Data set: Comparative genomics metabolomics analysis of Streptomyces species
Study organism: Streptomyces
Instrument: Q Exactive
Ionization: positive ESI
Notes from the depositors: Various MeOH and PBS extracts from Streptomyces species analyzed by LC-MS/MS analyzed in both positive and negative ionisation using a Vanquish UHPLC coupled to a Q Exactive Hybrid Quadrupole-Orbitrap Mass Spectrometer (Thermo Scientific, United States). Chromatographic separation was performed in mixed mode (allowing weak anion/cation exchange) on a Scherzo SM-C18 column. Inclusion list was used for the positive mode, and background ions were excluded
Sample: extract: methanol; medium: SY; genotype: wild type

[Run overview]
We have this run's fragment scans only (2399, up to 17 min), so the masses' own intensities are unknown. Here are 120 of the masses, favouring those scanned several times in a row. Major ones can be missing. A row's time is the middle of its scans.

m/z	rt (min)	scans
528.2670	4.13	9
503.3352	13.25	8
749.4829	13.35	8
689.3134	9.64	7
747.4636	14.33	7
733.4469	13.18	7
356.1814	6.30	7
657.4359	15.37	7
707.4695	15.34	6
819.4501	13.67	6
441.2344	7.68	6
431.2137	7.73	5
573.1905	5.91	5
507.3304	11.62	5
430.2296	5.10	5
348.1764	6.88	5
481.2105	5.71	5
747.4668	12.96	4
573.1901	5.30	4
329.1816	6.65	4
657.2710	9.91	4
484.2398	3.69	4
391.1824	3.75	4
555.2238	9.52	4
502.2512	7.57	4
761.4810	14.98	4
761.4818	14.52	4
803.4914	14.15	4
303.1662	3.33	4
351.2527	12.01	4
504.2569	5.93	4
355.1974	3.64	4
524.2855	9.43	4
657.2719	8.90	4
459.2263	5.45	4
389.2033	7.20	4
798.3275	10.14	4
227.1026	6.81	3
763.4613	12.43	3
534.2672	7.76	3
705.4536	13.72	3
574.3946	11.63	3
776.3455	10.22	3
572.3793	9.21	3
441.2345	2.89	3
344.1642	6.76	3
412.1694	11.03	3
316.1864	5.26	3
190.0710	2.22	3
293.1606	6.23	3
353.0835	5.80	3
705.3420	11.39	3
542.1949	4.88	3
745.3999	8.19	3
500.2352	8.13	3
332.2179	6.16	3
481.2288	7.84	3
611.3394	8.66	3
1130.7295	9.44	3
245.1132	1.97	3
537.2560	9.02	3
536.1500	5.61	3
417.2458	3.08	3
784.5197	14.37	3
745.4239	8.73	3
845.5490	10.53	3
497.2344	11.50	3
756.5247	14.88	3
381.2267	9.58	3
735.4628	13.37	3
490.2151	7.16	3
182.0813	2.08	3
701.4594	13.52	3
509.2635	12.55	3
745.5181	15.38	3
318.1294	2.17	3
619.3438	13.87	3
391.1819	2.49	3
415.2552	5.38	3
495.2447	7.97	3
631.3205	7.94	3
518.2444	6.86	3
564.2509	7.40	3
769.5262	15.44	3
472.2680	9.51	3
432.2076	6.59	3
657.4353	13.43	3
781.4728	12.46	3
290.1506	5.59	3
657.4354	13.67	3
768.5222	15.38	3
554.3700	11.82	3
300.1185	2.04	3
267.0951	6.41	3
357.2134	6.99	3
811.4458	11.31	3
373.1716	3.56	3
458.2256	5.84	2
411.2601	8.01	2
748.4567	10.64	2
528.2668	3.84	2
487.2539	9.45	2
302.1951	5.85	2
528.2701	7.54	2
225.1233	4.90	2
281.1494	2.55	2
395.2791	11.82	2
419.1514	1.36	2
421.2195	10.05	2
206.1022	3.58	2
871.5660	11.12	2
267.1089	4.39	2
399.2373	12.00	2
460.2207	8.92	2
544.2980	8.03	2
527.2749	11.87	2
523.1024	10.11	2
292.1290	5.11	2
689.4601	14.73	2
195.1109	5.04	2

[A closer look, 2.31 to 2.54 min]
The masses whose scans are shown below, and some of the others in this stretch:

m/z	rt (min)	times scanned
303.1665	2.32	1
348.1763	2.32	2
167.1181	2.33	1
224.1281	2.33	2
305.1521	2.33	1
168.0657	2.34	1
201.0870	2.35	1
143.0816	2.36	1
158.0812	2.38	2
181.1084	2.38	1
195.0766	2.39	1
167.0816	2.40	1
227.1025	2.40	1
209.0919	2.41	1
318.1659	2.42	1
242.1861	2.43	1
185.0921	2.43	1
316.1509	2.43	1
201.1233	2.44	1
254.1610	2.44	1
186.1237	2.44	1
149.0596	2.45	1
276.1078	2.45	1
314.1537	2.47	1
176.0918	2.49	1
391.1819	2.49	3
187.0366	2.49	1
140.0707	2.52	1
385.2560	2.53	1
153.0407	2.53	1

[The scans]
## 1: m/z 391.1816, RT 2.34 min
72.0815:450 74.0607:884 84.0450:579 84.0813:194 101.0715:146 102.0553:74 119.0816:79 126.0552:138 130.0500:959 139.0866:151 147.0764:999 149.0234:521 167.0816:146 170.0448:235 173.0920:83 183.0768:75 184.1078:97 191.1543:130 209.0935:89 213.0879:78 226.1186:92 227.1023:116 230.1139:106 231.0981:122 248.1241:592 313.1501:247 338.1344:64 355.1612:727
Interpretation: Ion C15H27N4O8+, likely [M+H]+ of C15H26N4O8; structure open.
Peaks: 355.1612: C15H23N4O6+ (2 H2O lost) | 338.1344: C15H20N3O6+ (2 H2O + NH3 lost) | 248.1241: C9H18N3O5+ | 231.0981: C9H15N2O5+ | 230.1139: C9H16N3O4+ | 227.1023: C10H15N2O4+ | 226.1186: C10H16N3O3+ | 213.0879: C9H13N2O4+ | 191.1543: C12H19N2+ | 184.1078: C8H14N3O2+ | 183.0768: C8H11N2O3+ | 173.0920: C7H13N2O3+ | 170.0448: C7H8NO4+ | 167.0816: C8H11N2O2+ | 149.0234: C8H5O3+ | 147.0764: C5H11N2O3+ | 139.0866: C7H11N2O+ | 130.0500: C5H8NO3+ | 126.0552: C6H8NO2+ | 119.0816: C4H11N2O2+ | 102.0553: C4H8NO2+ | 101.0715: C4H9N2O+ | 84.0813: C5H10N+ | 84.0450: C4H6NO+ | 74.0607: C3H8NO+ | 72.0815: C4H10N+

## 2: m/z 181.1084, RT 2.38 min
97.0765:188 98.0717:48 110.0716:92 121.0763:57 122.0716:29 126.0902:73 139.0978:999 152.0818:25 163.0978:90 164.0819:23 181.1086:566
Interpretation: Ion C8H13N4O+, likely [M+H]+ of C8H12N4O; structure open.
Peaks: 181.1086: precursor | 163.0978: C8H11N4+ (H2O lost) | 139.0978: C6H11N4+ (C2H2O lost) | 121.0763: C7H9N2+ (CH4N2O lost) | 110.0716: C5H8N3+ (C3H5NO lost) | 98.0717: C4H8N3+ (C4H5NO lost) | 97.0765: C5H9N2+ (C3H4N2O lost)

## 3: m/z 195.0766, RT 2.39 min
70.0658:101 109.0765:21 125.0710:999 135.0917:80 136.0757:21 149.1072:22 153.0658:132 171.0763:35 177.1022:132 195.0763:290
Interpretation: Ion formula C9H11N2O3+; adduct and structure open.
Peaks: 195.0763: precursor | 153.0658: C7H9N2O2+ (C2H2O lost) | 125.0710: C6H9N2O+ (C3H2O2 lost) | 70.0658: C4H8N+

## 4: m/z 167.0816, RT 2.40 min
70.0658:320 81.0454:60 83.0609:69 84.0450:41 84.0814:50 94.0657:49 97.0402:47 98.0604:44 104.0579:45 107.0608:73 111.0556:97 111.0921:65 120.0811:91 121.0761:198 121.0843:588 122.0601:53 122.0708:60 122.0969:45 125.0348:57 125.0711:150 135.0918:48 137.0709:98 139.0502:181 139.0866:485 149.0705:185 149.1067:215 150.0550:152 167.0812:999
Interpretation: Ion C8H11N2O2+, likely [M+H]+ of C8H10N2O2; structure open.
Peaks: 167.0812: precursor | 150.0550: C8H8NO2+ (NH3 lost) | 149.0705: C8H9N2O+ (H2O lost) | 139.0866: C7H11N2O+ (CO lost) | 139.0502: C6H7N2O2+ (C2H4 lost) | 137.0709: C7H9N2O+ (CH2O lost) | 125.0711: C6H9N2O+ (C2H2O lost) | 125.0348: C5H5N2O2+ (C3H6 lost) | 122.0601: C7H8NO+ (CH3NO lost) | 121.0761: C7H9N2+ (CH2O2 lost) | 111.0921: C6H11N2+ (C2O2 lost) | 111.0556: C5H7N2O+ (C3H4O lost) | 107.0608: C6H7N2+ (C2H4O2 lost) | 98.0604: C5H8NO+ (C3H3NO lost) | 97.0402: C4H5N2O+ (C4H6O lost) | 94.0657: C6H8N+ (C2H3NO2 lost) | 84.0814: C5H10N+ (C3HNO2 lost) | 84.0450: C4H6NO+ (C4H5NO lost) | 83.0609: C4H7N2+ (C4H4O2 lost) | 81.0454: C4H5N2+ (C4H6O2 lost) | 70.0658: C4H8N+ (C4H3NO2 lost)

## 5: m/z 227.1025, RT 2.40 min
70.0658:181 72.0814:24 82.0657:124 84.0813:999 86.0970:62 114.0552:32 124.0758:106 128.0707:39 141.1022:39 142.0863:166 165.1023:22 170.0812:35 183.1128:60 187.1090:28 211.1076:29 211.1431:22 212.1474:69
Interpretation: Ion formula C10H15N2O4+; adduct and structure open.
Peaks: 183.1128: C9H15N2O2+ (CO2 lost) | 142.0863: C7H12NO2+ (C3H3NO2 lost) | 124.0758: C7H10NO+ | 86.0970: C5H12N+ | 84.0813: C5H10N+ | 82.0657: C5H8N+ | 70.0658: C4H8N+

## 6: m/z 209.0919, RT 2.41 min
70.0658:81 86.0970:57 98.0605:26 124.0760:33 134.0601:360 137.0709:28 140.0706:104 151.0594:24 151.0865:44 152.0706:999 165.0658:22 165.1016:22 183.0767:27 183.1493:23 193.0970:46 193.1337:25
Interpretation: Ion formula C10H13N2O3+; adduct and structure open.
Peaks: 152.0706: C8H10NO2+ (C2H3NO lost) | 151.0865: C8H11N2O+ (C2H2O2 lost) | 140.0706: C7H10NO2+ (C3H3NO lost) | 134.0601: C8H8NO+ (C2H5NO2 lost) | 70.0658: C4H8N+

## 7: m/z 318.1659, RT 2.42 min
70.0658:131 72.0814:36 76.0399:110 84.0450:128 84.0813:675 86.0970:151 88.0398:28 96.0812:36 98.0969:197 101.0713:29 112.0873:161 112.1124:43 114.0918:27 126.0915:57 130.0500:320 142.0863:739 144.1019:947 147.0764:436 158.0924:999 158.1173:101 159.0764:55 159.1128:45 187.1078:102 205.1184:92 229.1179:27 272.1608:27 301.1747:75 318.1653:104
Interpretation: Ion C13H24N3O6+, likely [M+H]+ of C13H23N3O6; structure open. Class: Carboxylic acids and derivatives.
Peaks: 318.1653: precursor | 205.1184: C8H17N2O4+ | 187.1078: C8H15N2O3+ | 159.1128: C7H15N2O2+ | 159.0764: C6H11N2O3+ | 158.1173: C8H16NO2+ | 158.0924: C6H12N3O2+ | 147.0764: C5H11N2O3+ | 144.1019: C7H14NO2+ | 142.0863: C7H12NO2+ | 130.0500: C5H8NO3+ | 126.0915: C7H12NO+ | 112.1124: C7H14N+ | 112.0873: C5H10N3+ | 98.0969: C6H12N+ | 86.0970: C5H12N+ | 84.0813: C5H10N+ | 84.0450: C4H6NO+ | 76.0399: C2H6NO2+ | 70.0658: C4H8N+

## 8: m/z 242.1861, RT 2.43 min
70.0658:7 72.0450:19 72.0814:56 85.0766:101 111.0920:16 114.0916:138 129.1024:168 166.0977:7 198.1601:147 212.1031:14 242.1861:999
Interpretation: Formula candidates: C12H24N3O2+, score 0.81. If C12H24N3O2+: peaks explained: 198.1601 C10H20N3O+, 129.1024 C6H13N2O+, 114.0916 C6H12NO+, 111.0920 C6H11N2+, 85.0766 C4H9N2+, 72.0814 C4H10N+, 72.0450 C3H6NO+, 70.0658 C4H8N+.

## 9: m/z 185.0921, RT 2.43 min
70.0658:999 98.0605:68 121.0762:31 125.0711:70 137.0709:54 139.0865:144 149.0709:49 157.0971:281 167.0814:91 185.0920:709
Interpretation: Ion C8H13N2O3+, likely [M+H]+ of C8H12N2O3; structure open.
Peaks: 185.0920: precursor | 167.0814: C8H11N2O2+ (H2O lost) | 157.0971: C7H13N2O2+ (CO lost) | 149.0709: C8H9N2O+ (2 H2O lost) | 139.0865: C7H11N2O+ (CH2O2 lost) | 137.0709: C7H9N2O+ (CH4O2 lost) | 125.0711: C6H9N2O+ (C2H4O2 lost) | 98.0605: C5H8NO+ (C3H5NO2 lost) | 70.0658: C4H8N+
Candidates for C8H12N2O3 [M+H]+, with the chance of each: O=C1NC(CO)C(=O)N2CCCC12, p=0.17 | none of these, p=0.83

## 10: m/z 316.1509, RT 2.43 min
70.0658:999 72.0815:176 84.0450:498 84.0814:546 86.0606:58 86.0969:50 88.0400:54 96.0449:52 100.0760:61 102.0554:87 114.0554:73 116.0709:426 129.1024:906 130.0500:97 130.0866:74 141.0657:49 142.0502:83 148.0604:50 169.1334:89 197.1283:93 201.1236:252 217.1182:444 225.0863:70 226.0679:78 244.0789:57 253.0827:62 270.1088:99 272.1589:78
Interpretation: Small ions: 169.1334 C9H17N2O+, 142.0502 C6H8NO3+, 130.0866 C6H12NO2+, 130.0500 C5H8NO3+, 129.1024 C6H13N2O+, 116.0709 C5H10NO2+, 114.0554 C5H8NO2+, 102.0554 C4H8NO2+, 100.0760 C5H10NO+, 96.0449 C5H6NO+, 86.0969 C5H12N+, 86.0606 C4H8NO+, 84.0814 C5H10N+, 84.0450 C4H6NO+. Commonly read as 84.0814 (lysine or pipecolate immonium), 84.0450 (glutamate or glutamine fragment), though other structures fit.

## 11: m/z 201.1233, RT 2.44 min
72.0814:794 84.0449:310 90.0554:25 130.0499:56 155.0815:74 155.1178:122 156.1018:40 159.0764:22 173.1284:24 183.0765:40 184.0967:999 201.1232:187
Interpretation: Ion C9H17N2O3+, likely [M+H]+ of C9H16N2O3; structure open. Class: Carboxylic acids and derivatives.
Peaks: 201.1232: precursor | 184.0967: C9H14NO3+ (NH3 lost) | 156.1018: C8H14NO2+ (CH3NO lost) | 155.1178: C8H15N2O+ (CH2O2 lost) | 155.0815: C7H11N2O2+ (C2H6O lost) | 130.0499: C5H8NO3+ (C4H9N lost) | 84.0449: C4H6NO+ | 72.0814: C4H10N+
Candidates for C9H16N2O3 [M+H]+, with the chance of each: 2-amino-5-oxo-5-pyrrolidin-1-ylpentanoic acid, NC(CCC(=O)N1CCCC1)C(=O)O (in silico), p=0.19 | none of these, p=0.81

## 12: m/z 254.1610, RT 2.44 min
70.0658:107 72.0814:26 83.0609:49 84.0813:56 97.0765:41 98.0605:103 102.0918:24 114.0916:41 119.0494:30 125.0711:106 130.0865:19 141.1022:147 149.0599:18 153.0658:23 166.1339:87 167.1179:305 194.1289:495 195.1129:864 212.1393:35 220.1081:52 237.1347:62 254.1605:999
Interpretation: [M+H]+ of C11H19N5O2; a weak lead is Verpacamide A, NC(N)=NCCCC1NC(=O)C2CCCN2C1=O or something close to it. Class: Carboxylic acids and derivatives.
Peaks: 254.1605: precursor | 237.1347: C11H17N4O2+ (NH3 lost) | 212.1393: C10H18N3O2+ (CH2N2 lost) | 195.1129: C10H15N2O2+ (CH5N3 lost) | 194.1289: C10H16N3O+ (CH4N2O lost) | 167.1179: C9H15N2O+ (C2H5N3O lost) | 166.1339: C9H16N3+ (C2H4N2O2 lost) | 141.1022: C7H13N2O+ | 125.0711: C6H9N2O+ | 114.0916: C6H12NO+ | 98.0605: C5H8NO+ | 97.0765: C5H9N2+ | 84.0813: C5H10N+ | 83.0609: C4H7N2+ | 70.0658: C4H8N+

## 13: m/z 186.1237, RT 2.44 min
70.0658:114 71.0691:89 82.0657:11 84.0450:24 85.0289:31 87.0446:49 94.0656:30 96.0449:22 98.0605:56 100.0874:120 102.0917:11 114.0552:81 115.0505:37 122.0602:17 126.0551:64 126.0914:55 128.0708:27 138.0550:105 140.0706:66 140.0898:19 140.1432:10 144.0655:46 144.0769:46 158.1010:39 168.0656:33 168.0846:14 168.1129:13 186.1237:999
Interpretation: Ion C8H16N3O2+, likely [M+H]+ of C8H15N3O2; structure open.
Peaks: 186.1237: precursor | 168.1129: C8H14N3O+ (H2O lost) | 144.0769: C5H10N3O2+ (C3H6 lost) | 140.0706: C7H10NO2+ (CH6N2 lost) | 128.0708: C6H10NO2+ (C2H6N2 lost) | 126.0914: C7H12NO+ (CH4N2O lost) | 126.0551: C6H8NO2+ (C2H8N2 lost) | 122.0602: C7H8NO+ | 115.0505: C4H7N2O2+ (C4H9N lost) | 114.0552: C5H8NO2+ (C3H8N2 lost) | 100.0874: C4H10N3+ (C4H6O2 lost) | 98.0605: C5H8NO+ (C3H8N2O lost) | 96.0449: C5H6NO+ (C3H10N2O lost) | 94.0656: C6H8N+ (C2H8N2O2 lost) | 87.0446: C4H7O2+ (C4H9N3 lost) | 85.0289: C4H5O2+ | 84.0450: C4H6NO+ | 82.0657: C5H8N+ | 70.0658: C4H8N+

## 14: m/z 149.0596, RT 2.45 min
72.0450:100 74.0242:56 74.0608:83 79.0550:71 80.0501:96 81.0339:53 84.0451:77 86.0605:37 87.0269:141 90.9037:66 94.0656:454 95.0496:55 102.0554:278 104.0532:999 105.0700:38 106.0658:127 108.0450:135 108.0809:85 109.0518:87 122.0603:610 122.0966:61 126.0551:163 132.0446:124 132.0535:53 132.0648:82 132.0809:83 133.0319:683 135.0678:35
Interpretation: Tentative composition C9H9O2+. Some main peaks are unassigned, so the spectrum may be mixed.

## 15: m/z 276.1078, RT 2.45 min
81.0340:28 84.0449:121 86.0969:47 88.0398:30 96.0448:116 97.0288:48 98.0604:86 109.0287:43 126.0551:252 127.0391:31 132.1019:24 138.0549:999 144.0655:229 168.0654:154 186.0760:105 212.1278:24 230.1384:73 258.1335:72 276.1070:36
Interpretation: Ion formula C11H18NO7+; adduct and structure open.
Peaks: 276.1070: precursor | 186.0760: C8H12NO4+ (C3H6O3 lost) | 168.0654: C8H10NO3+ | 144.0655: C6H10NO3+ | 138.0549: C7H8NO2+ | 126.0551: C6H8NO2+ | 109.0287: C6H5O2+ | 98.0604: C5H8NO+ | 97.0288: C5H5O2+ | 96.0448: C5H6NO+ | 86.0969: C5H12N+ | 84.0449: C4H6NO+

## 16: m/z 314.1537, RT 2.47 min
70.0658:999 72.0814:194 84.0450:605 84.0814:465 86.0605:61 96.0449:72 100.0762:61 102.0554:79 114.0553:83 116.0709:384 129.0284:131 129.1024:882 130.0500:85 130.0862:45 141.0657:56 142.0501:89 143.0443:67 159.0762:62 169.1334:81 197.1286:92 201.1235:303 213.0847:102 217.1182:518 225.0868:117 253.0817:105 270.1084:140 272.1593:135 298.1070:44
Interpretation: Small ions: 169.1334 C9H17N2O+, 142.0501 C6H8NO3+, 141.0657 C6H9N2O2+, 130.0500 C5H8NO3+, 129.1024 C6H13N2O+, 116.0709 C5H10NO2+, 114.0553 C5H8NO2+, 102.0554 C4H8NO2+, 100.0762 C5H10NO+, 96.0449 C5H6NO+, 86.0605 C4H8NO+, 84.0814 C5H10N+, 84.0450 C4H6NO+. Commonly read as 84.0814 (lysine or pipecolate immonium), 84.0450 (glutamate or glutamine fragment), though other structures fit.

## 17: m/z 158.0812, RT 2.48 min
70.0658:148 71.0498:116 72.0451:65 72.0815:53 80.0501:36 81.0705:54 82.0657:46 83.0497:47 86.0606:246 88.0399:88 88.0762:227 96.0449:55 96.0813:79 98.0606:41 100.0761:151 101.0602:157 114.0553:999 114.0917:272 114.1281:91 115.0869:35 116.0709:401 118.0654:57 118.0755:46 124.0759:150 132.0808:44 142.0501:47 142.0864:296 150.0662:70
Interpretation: Ion formula C7H12NO3+; adduct and structure open.
Peaks: 142.0501: C6H8NO3+ (CH4 lost) | 116.0709: C5H10NO2+ (C2H2O lost) | 114.0917: C6H12NO+ (CO2 lost) | 114.0553: C5H8NO2+ (C2H4O lost) | 101.0602: C5H9O2+ (C2H3NO lost) | 100.0761: C5H10NO+ (C2H2O2 lost) | 98.0606: C5H8NO+ (C2H4O2 lost) | 96.0813: C6H10N+ (CH2O3 lost) | 96.0449: C5H6NO+ (C2H6O2 lost) | 88.0762: C4H10NO+ (C3H2O2 lost) | 88.0399: C3H6NO2+ (C4H6O lost) | 86.0606: C4H8NO+ (C3H4O2 lost) | 83.0497: C5H7O+ (C2H5NO2 lost) | 82.0657: C5H8N+ (C2H4O3 lost) | 81.0705: C6H9+ (CH3NO3 lost) | 72.0815: C4H10N+ (C3H2O3 lost) | 72.0451: C3H6NO+ (C4H6O2 lost) | 71.0498: C4H7O+ (C3H5NO2 lost) | 70.0658: C4H8N+ (C3H4O3 lost)

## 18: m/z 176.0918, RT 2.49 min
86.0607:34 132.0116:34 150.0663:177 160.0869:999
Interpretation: Tentative composition C7H14NO4+. Some main peaks are unassigned, so the spectrum may be mixed.

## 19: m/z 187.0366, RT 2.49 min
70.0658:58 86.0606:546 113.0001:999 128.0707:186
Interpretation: Tentative composition C9H8NaO3+. Another ion of the same compound would help confirm this.

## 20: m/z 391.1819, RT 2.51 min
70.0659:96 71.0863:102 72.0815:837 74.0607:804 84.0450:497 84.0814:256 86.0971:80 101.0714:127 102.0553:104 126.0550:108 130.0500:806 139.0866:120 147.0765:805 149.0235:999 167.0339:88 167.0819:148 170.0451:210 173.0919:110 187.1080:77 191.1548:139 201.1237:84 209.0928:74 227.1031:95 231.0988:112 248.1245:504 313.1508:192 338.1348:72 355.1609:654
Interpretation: Ion C15H27N4O8+, likely [M+H]+ of C15H26N4O8; structure open. This scan alone may not settle the call.
Peaks: 355.1609: C15H23N4O6+ (2 H2O lost) | 338.1348: C15H20N3O6+ (2 H2O + NH3 lost) | 313.1508: C13H21N4O5+ (C2H6O3 lost) | 248.1245: C9H18N3O5+ | 231.0988: C9H15N2O5+ | 227.1031: C10H15N2O4+ | 209.0928: C10H13N2O3+ | 201.1237: C9H17N2O3+ | 191.1548: C12H19N2+ | 187.1080: C8H15N2O3+ | 173.0919: C7H13N2O3+ | 170.0451: C7H8NO4+ | 167.0819: C8H11N2O2+ | 167.0339: C8H7O4+ | 149.0235: C8H5O3+ | 147.0765: C5H11N2O3+ | 139.0866: C7H11N2O+ | 130.0500: C5H8NO3+ | 126.0550: C6H8NO2+ | 102.0553: C4H8NO2+ | 101.0714: C4H9N2O+ | 86.0971: C5H12N+ | 84.0814: C5H10N+ | 84.0450: C4H6NO+ | 74.0607: C3H8NO+ | 72.0815: C4H10N+ | 71.0863: C5H11+ | 70.0659: C4H8N+

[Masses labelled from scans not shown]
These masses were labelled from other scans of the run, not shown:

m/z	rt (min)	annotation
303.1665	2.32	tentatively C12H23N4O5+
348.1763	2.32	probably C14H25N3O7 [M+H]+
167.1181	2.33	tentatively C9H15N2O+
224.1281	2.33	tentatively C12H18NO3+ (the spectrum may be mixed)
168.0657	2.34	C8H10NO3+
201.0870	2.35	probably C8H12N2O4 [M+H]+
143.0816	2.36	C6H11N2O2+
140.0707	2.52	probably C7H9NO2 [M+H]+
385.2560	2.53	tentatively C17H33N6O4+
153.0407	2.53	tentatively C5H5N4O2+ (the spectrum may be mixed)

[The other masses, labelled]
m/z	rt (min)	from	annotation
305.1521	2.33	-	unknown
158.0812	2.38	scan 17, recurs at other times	C7H12NO3+ (perhaps background, or a peak's tail)
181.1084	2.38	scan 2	probably C8H12N4O [M+H]+
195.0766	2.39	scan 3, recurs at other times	C9H11N2O3+ (perhaps background, or a peak's tail)
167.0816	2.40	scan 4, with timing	probably [M+H-H2O]+ of the molecule that gives 185.0921 (C8H12N2O3)
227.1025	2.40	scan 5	C10H15N2O4+
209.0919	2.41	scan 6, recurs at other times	C10H13N2O3+ (perhaps background, or a peak's tail)
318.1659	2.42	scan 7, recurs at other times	probably C13H23N3O6 [M+H]+ (perhaps background, or a peak's tail)
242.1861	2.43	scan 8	unknown
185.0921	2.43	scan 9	probably C8H12N2O3 [M+H]+
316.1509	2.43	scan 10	unknown
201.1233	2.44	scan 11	probably C9H16N2O3 [M+H]+
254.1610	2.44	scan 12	tentatively Verpacamide A or an isomer, C11H19N5O2 [M+H]+
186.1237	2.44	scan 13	probably C8H15N3O2 [M+H]+
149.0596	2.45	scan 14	tentatively C9H9O2+ (the spectrum may be mixed)
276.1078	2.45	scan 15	C11H18NO7+
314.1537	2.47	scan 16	unknown
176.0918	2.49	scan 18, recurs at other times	tentatively C7H14NO4+ (the spectrum may be mixed) (perhaps background, or a peak's tail)
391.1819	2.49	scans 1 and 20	probably C15H26N4O8 [M+H]+
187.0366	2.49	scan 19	tentatively C9H8NaO3+

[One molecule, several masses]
- At 2.43 min, 2 masses probably come from one molecule, C8H12N2O3: 185.0921 [M+H]+ and 167.0816 [M+H-H2O]+.